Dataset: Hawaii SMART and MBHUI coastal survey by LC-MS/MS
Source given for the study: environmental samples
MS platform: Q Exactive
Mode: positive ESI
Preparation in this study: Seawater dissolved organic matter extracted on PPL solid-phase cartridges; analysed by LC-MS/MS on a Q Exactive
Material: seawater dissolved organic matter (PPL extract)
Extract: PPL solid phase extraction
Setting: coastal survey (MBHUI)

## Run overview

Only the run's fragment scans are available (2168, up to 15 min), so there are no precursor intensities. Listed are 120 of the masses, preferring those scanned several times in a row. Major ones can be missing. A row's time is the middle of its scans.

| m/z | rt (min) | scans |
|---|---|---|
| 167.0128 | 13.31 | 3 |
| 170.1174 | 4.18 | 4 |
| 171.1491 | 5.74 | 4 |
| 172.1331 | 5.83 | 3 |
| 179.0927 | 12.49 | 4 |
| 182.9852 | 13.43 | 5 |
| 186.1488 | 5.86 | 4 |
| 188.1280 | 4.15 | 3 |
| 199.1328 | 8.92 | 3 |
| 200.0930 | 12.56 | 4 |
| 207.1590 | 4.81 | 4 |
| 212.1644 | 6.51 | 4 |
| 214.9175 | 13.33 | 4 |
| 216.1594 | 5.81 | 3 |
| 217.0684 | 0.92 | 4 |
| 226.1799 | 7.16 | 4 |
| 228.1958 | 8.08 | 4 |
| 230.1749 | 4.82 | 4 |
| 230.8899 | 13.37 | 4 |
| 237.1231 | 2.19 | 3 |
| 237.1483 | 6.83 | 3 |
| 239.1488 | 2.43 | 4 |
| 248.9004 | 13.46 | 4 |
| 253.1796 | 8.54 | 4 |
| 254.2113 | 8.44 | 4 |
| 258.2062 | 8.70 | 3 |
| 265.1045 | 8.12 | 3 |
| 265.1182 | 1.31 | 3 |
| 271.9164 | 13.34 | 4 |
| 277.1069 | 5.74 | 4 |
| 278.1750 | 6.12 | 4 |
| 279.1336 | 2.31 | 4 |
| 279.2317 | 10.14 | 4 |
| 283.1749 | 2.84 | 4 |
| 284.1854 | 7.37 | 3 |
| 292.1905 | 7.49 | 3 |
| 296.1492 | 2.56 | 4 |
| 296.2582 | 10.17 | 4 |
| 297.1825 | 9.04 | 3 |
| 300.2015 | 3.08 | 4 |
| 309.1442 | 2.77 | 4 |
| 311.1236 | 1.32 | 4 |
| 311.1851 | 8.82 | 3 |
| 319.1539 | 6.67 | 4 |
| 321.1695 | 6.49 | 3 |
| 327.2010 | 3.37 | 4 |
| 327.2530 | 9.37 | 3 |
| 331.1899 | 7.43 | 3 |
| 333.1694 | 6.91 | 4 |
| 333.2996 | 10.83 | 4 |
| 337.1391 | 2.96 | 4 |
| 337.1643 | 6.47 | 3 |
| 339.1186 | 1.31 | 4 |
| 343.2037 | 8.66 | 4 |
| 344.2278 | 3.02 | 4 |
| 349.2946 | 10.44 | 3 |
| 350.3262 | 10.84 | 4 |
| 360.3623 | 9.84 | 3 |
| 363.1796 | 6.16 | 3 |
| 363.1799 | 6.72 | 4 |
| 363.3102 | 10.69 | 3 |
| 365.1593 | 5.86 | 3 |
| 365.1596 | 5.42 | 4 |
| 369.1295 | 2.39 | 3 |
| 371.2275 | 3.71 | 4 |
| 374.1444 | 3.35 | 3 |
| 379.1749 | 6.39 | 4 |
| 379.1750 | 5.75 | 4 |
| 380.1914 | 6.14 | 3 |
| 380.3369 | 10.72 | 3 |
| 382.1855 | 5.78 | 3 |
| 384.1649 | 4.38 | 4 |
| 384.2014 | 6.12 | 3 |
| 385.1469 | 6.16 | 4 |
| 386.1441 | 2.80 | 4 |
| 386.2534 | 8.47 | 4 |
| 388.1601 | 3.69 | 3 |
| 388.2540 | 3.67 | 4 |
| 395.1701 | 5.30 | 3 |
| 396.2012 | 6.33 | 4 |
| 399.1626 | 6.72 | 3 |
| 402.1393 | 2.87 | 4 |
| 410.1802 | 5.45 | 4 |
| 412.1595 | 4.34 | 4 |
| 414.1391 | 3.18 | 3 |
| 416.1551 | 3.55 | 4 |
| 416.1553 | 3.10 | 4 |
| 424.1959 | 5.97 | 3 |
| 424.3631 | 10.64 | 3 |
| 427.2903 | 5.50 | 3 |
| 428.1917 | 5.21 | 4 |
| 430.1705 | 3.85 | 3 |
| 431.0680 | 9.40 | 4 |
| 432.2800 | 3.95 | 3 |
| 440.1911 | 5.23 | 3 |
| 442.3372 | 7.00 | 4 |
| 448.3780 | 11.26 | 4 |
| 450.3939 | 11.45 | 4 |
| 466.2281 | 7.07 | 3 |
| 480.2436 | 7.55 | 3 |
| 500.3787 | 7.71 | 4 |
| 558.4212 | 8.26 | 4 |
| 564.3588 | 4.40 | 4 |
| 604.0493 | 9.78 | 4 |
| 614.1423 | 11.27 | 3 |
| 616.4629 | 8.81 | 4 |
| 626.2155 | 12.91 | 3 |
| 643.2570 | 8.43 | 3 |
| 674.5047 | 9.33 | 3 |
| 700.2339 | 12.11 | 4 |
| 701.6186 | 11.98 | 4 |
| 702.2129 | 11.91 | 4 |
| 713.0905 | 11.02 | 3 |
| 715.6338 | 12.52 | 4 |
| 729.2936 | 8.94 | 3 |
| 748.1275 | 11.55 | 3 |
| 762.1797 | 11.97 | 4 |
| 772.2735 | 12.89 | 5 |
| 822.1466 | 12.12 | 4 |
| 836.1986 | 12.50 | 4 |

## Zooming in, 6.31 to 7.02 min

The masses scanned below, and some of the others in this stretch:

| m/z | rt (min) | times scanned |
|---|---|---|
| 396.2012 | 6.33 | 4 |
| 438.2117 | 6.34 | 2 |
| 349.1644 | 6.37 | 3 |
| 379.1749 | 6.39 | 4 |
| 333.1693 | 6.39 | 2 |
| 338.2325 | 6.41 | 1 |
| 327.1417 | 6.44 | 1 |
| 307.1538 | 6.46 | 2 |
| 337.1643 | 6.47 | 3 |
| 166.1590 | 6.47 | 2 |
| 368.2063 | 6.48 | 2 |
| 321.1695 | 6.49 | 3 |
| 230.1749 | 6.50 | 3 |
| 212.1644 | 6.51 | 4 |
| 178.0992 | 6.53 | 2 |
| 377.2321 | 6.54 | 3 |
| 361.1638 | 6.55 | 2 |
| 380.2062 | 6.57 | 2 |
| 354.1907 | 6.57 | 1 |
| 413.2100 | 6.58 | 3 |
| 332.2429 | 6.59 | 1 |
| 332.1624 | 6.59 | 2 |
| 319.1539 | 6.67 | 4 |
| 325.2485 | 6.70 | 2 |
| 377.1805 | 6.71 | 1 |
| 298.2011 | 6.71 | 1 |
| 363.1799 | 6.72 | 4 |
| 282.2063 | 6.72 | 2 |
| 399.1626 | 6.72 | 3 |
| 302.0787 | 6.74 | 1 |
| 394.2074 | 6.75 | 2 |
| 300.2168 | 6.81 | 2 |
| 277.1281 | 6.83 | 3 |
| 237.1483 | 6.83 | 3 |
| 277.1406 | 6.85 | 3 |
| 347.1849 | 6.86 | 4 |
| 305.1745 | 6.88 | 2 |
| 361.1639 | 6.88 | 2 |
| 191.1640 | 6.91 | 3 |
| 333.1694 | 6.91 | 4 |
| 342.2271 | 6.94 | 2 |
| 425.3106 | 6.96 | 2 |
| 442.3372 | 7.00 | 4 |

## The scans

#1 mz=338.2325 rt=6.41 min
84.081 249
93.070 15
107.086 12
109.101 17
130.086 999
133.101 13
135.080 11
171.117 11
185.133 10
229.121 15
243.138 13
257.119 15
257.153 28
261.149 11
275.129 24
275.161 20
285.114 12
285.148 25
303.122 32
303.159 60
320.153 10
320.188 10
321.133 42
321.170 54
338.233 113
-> The ion is C19H32NO4+. Class: Carboxylic acids and derivatives.

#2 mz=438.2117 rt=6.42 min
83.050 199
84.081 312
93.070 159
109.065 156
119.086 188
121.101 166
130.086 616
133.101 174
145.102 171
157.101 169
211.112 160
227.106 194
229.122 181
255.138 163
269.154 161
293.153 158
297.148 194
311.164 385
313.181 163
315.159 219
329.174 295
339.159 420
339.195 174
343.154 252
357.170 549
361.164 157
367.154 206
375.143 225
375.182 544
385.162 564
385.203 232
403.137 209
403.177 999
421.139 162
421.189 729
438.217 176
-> The ion is C22H32NO8+.

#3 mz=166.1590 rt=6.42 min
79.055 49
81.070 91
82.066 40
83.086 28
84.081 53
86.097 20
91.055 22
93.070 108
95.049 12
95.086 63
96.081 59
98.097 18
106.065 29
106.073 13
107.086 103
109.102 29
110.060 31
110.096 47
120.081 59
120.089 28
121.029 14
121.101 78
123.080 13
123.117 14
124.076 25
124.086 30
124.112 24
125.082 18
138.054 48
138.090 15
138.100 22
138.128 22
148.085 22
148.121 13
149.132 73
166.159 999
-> Peaks explained: 149.132 C11H17+, 121.101 C9H13+, 107.086 C8H11+, 95.086 C7H11+, 93.070 C7H9+, 81.070 C6H9+. The ion is C11H20N+. Possibly formed in the source.

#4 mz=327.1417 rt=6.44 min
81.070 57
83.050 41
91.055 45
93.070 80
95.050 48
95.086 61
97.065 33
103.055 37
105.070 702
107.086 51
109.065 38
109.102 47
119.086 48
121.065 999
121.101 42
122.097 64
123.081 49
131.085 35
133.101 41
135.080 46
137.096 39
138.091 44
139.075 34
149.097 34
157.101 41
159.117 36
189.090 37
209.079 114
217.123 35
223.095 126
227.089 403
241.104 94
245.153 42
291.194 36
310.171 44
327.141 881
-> Low-mass fragments fit 122.097 C8H12N+, 121.065 C8H9O+, 105.070 C8H9+, 95.086 C7H11+, 93.070 C7H9+. No formula scored well. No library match.

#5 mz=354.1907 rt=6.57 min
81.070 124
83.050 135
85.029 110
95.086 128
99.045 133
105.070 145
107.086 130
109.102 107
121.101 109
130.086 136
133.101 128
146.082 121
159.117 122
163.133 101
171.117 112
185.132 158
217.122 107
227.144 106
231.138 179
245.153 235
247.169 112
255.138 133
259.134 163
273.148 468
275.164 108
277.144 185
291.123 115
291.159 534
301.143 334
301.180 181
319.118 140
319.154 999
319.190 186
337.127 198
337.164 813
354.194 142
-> Fragment formulas: 319.154 C18H23O5+, 291.159 C17H23O4+, 277.144 C16H21O4+. Ion C18H28NO6+, likely [M+NH4]+ of C18H24O6; structure open.

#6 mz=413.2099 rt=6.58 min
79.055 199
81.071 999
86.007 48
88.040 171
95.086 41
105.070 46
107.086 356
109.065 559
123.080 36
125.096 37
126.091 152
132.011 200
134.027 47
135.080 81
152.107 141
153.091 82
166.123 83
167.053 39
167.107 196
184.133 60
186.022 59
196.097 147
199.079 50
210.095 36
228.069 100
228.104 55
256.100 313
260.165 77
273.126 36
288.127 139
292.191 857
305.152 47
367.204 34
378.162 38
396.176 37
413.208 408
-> Tentative formulas, best first: C20H33N2O5S+, score 0.83. The first would be C20H32N2O5S as [M+H]+. Under C20H33N2O5S+: peaks explained: 292.191 C17H26NO3+, 81.071 C6H9+. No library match.

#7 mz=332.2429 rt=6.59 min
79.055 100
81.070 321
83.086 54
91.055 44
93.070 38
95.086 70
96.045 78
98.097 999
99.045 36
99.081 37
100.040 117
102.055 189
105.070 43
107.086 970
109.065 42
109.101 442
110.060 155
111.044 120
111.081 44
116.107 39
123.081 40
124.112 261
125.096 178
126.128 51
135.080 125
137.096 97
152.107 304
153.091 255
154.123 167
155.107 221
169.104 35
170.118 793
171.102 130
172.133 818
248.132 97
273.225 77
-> Assigned product ions: 172.133 C9H18NO2+, 170.118 C9H16NO2+, 107.086 C8H11+, 98.097 C6H12N+. Tentative composition C17H34NO5+.

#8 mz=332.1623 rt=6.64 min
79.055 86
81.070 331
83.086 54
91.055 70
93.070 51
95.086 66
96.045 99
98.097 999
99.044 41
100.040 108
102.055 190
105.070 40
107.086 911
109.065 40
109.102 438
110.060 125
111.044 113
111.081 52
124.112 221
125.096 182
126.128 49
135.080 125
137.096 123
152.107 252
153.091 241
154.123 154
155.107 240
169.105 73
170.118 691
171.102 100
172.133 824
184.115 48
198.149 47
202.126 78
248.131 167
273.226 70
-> Low-mass fragments fit 152.107 C9H14NO+, 109.102 C8H13+, 107.086 C8H11+, 98.097 C6H12N+, 81.070 C6H9+. Tentative formulas, best first: C15H27NO5P+, score 0.42. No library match.

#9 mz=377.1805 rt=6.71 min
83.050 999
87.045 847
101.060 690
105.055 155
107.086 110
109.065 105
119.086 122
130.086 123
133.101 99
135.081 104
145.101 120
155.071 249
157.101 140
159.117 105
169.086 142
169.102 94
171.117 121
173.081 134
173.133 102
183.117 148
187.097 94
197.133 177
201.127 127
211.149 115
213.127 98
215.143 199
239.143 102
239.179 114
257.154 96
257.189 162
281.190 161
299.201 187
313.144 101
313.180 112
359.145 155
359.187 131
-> Assigned ions: 155.071 C8H11O3+, 101.060 C5H9O2+, 87.045 C4H7O2+, 83.050 C5H7O+. Ion C17H29O9+, likely [M+H]+ of C17H28O9; structure open.

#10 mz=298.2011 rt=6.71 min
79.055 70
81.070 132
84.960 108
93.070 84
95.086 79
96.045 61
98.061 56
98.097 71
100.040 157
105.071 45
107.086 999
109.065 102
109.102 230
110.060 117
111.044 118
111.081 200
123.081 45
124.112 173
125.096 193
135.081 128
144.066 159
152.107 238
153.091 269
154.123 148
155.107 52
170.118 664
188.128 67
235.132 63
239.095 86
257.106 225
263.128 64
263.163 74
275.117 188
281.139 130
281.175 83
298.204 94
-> Assigned ions: 170.118 C9H16NO2+, 153.091 C9H13O2+, 152.107 C9H14NO+, 111.081 C7H11O+, 109.102 C8H13+, 107.086 C8H11+. The ion is C16H28NO4+.

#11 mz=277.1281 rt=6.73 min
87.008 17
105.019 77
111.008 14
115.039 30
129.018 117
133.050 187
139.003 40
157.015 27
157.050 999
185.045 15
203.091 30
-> Fragments: 157.050 C7H9O4+, 133.050 C5H9O4+. Level 2: Triethyl citrate | C12H20O7 | [M+H]+ | CCOC(=O)CC(O)(CC(=O)OCC)C(=O)OCC Stereochemistry is not determined. Compound class: Organic acids and derivatives / Carboxylic acids and derivatives.

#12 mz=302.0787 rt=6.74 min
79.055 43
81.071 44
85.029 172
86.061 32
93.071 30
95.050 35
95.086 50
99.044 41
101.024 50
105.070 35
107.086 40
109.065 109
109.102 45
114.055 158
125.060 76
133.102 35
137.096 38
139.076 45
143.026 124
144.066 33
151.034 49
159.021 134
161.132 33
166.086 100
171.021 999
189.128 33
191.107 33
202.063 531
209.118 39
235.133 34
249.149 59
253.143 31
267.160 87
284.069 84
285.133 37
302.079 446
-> Fragment formulas: 202.063 C9H13ClNO2+, 171.021 C8H8ClO2+. Tentative composition C13H17ClNO5+.

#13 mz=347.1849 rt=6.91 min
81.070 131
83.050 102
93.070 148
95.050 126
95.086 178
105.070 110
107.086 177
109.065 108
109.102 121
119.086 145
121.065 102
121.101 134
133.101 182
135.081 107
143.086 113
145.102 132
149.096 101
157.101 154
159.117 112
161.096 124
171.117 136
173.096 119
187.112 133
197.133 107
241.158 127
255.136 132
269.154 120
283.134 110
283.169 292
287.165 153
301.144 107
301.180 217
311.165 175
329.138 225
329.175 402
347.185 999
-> Peaks explained: 329.175 C20H25O4+, 283.169 C19H23O2+. The ion is C20H27O5+.

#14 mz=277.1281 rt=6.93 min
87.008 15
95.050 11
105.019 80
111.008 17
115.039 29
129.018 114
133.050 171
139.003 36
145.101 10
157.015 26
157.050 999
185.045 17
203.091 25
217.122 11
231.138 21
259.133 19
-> The precursor loses C3H6O2 (methyl acetate or propionic acid) to 203.091. Neutral formula C12H20O7 ([M+H]+); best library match Triethyl citrate, SMILES CCOC(=O)CC(O)(CC(=O)OCC)C(=O)OCC. Class: Organic acids and derivatives > Carboxylic acids and derivatives.

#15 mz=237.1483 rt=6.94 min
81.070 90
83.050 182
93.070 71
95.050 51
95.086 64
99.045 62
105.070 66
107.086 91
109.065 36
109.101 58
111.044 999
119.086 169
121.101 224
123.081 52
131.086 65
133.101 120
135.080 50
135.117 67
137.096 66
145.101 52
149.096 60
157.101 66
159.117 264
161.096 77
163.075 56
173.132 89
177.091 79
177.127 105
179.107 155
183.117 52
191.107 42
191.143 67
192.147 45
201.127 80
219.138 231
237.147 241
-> Peaks explained: 159.117 C12H15+, 111.044 C6H7O2+. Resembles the [M+H]+ spectrum of 7-methylidene-10-oxo-4-propan-2-ylundec-5-enoic acid (C=C(C=CC(CCC(=O)O)C(C)C)CCC(C)=O, m/z 253.1798); the precursor differs by -CH4. Ion C14H21O3+, neutral C14H20O3. The formula is firmer than the structure.

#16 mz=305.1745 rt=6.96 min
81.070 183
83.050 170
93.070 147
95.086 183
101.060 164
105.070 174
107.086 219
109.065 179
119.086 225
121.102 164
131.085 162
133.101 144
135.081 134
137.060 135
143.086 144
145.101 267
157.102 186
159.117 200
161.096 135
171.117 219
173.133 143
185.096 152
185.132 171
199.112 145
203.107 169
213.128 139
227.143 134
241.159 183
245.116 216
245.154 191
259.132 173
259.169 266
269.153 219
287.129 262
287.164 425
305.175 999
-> Assigned product ions: 287.164 C18H23O3+, 171.117 C13H15+, 145.101 C11H13+, 119.086 C9H11+. The ion is C18H25O4+.

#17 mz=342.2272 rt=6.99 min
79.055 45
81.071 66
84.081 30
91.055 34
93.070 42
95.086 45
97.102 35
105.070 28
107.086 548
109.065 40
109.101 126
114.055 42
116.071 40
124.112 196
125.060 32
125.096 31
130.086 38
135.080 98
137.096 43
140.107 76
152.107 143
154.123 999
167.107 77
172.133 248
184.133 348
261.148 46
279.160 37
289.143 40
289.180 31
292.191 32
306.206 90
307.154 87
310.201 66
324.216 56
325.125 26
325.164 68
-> Ion C18H32NO5+, likely [M+H]+ of C18H31NO5; structure open.

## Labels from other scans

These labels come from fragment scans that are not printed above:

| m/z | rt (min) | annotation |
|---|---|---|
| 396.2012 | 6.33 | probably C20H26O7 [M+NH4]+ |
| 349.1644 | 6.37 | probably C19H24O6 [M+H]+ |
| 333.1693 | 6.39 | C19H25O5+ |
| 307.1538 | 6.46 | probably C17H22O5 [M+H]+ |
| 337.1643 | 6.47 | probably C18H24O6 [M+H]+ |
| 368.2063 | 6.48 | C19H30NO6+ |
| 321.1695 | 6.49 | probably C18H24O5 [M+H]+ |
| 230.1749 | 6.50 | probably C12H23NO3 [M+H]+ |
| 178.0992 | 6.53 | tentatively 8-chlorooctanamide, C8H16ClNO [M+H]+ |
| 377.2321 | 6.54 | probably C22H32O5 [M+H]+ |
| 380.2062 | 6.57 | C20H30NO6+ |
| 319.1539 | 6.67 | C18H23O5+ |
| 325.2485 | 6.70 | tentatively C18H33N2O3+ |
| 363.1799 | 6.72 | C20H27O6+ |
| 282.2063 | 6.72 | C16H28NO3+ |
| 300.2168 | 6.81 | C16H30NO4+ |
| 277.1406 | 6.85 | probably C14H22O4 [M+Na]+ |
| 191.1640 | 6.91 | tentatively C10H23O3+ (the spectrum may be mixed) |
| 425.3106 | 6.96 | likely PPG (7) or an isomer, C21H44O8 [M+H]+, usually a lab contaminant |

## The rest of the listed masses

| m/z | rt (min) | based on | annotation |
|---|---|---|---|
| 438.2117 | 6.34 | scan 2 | C22H32NO8+ |
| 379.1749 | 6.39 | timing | probably [M+H]+ of the molecule that gives 396.2012 (C20H26O7) |
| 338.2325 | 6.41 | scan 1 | C19H32NO4+ |
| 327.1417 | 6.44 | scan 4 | not assigned |
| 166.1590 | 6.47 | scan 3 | C11H20N+ |
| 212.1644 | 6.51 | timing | probably [M+H-H2O]+ of the molecule that gives 230.1749 (C12H23NO3) |
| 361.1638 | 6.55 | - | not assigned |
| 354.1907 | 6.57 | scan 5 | probably C18H24O6 [M+NH4]+ |
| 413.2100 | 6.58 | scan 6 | not assigned |
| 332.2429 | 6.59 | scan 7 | tentatively C17H34NO5+ |
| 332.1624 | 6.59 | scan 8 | not assigned |
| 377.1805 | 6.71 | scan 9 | probably C17H28O9 [M+H]+ |
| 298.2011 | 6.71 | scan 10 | C16H28NO4+ |
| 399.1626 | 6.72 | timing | probably [M+Na]+ of the molecule that gives 377.1805 (C17H28O9) |
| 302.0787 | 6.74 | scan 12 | tentatively C13H17ClNO5+ |
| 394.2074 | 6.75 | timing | probably [M+NH4]+ of the molecule that gives 377.1805 (C17H28O9) |
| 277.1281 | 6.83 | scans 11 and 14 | putatively Triethyl citrate, C12H20O7 [M+H]+, usually a lab contaminant |
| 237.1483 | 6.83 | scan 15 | probably C14H20O3 [M+H]+ |
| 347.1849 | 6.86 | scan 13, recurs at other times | C20H27O5+ (perhaps background, or a peak's tail) |
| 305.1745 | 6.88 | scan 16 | C18H25O4+ |
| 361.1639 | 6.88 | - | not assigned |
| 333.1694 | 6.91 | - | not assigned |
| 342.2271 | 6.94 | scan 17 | probably C18H31NO5 [M+H]+ |
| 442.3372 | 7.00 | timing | probably [M+NH4]+ of the molecule that gives 425.3106 (likely PPG (7) or an isomer), usually a lab contaminant |

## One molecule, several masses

- At 6.33 min, 2 masses probably come from one molecule, C20H26O7: 396.2012 [M+NH4]+ and 379.1749 [M+H]+.
- At 6.50 min, 2 masses probably come from one molecule, C12H23NO3: 230.1749 [M+H]+ and 212.1644 [M+H-H2O]+.
- At 6.71 min, 3 masses probably come from one molecule, C17H28O9: 377.1805 [M+H]+, 399.1626 [M+Na]+ and 394.2074 [M+NH4]+.
- At 6.96 min, 2 masses probably come from one molecule, likely PPG (7) or an isomer (C21H44O8), usually a lab contaminant: 425.3106 [M+H]+ and 442.3372 [M+NH4]+.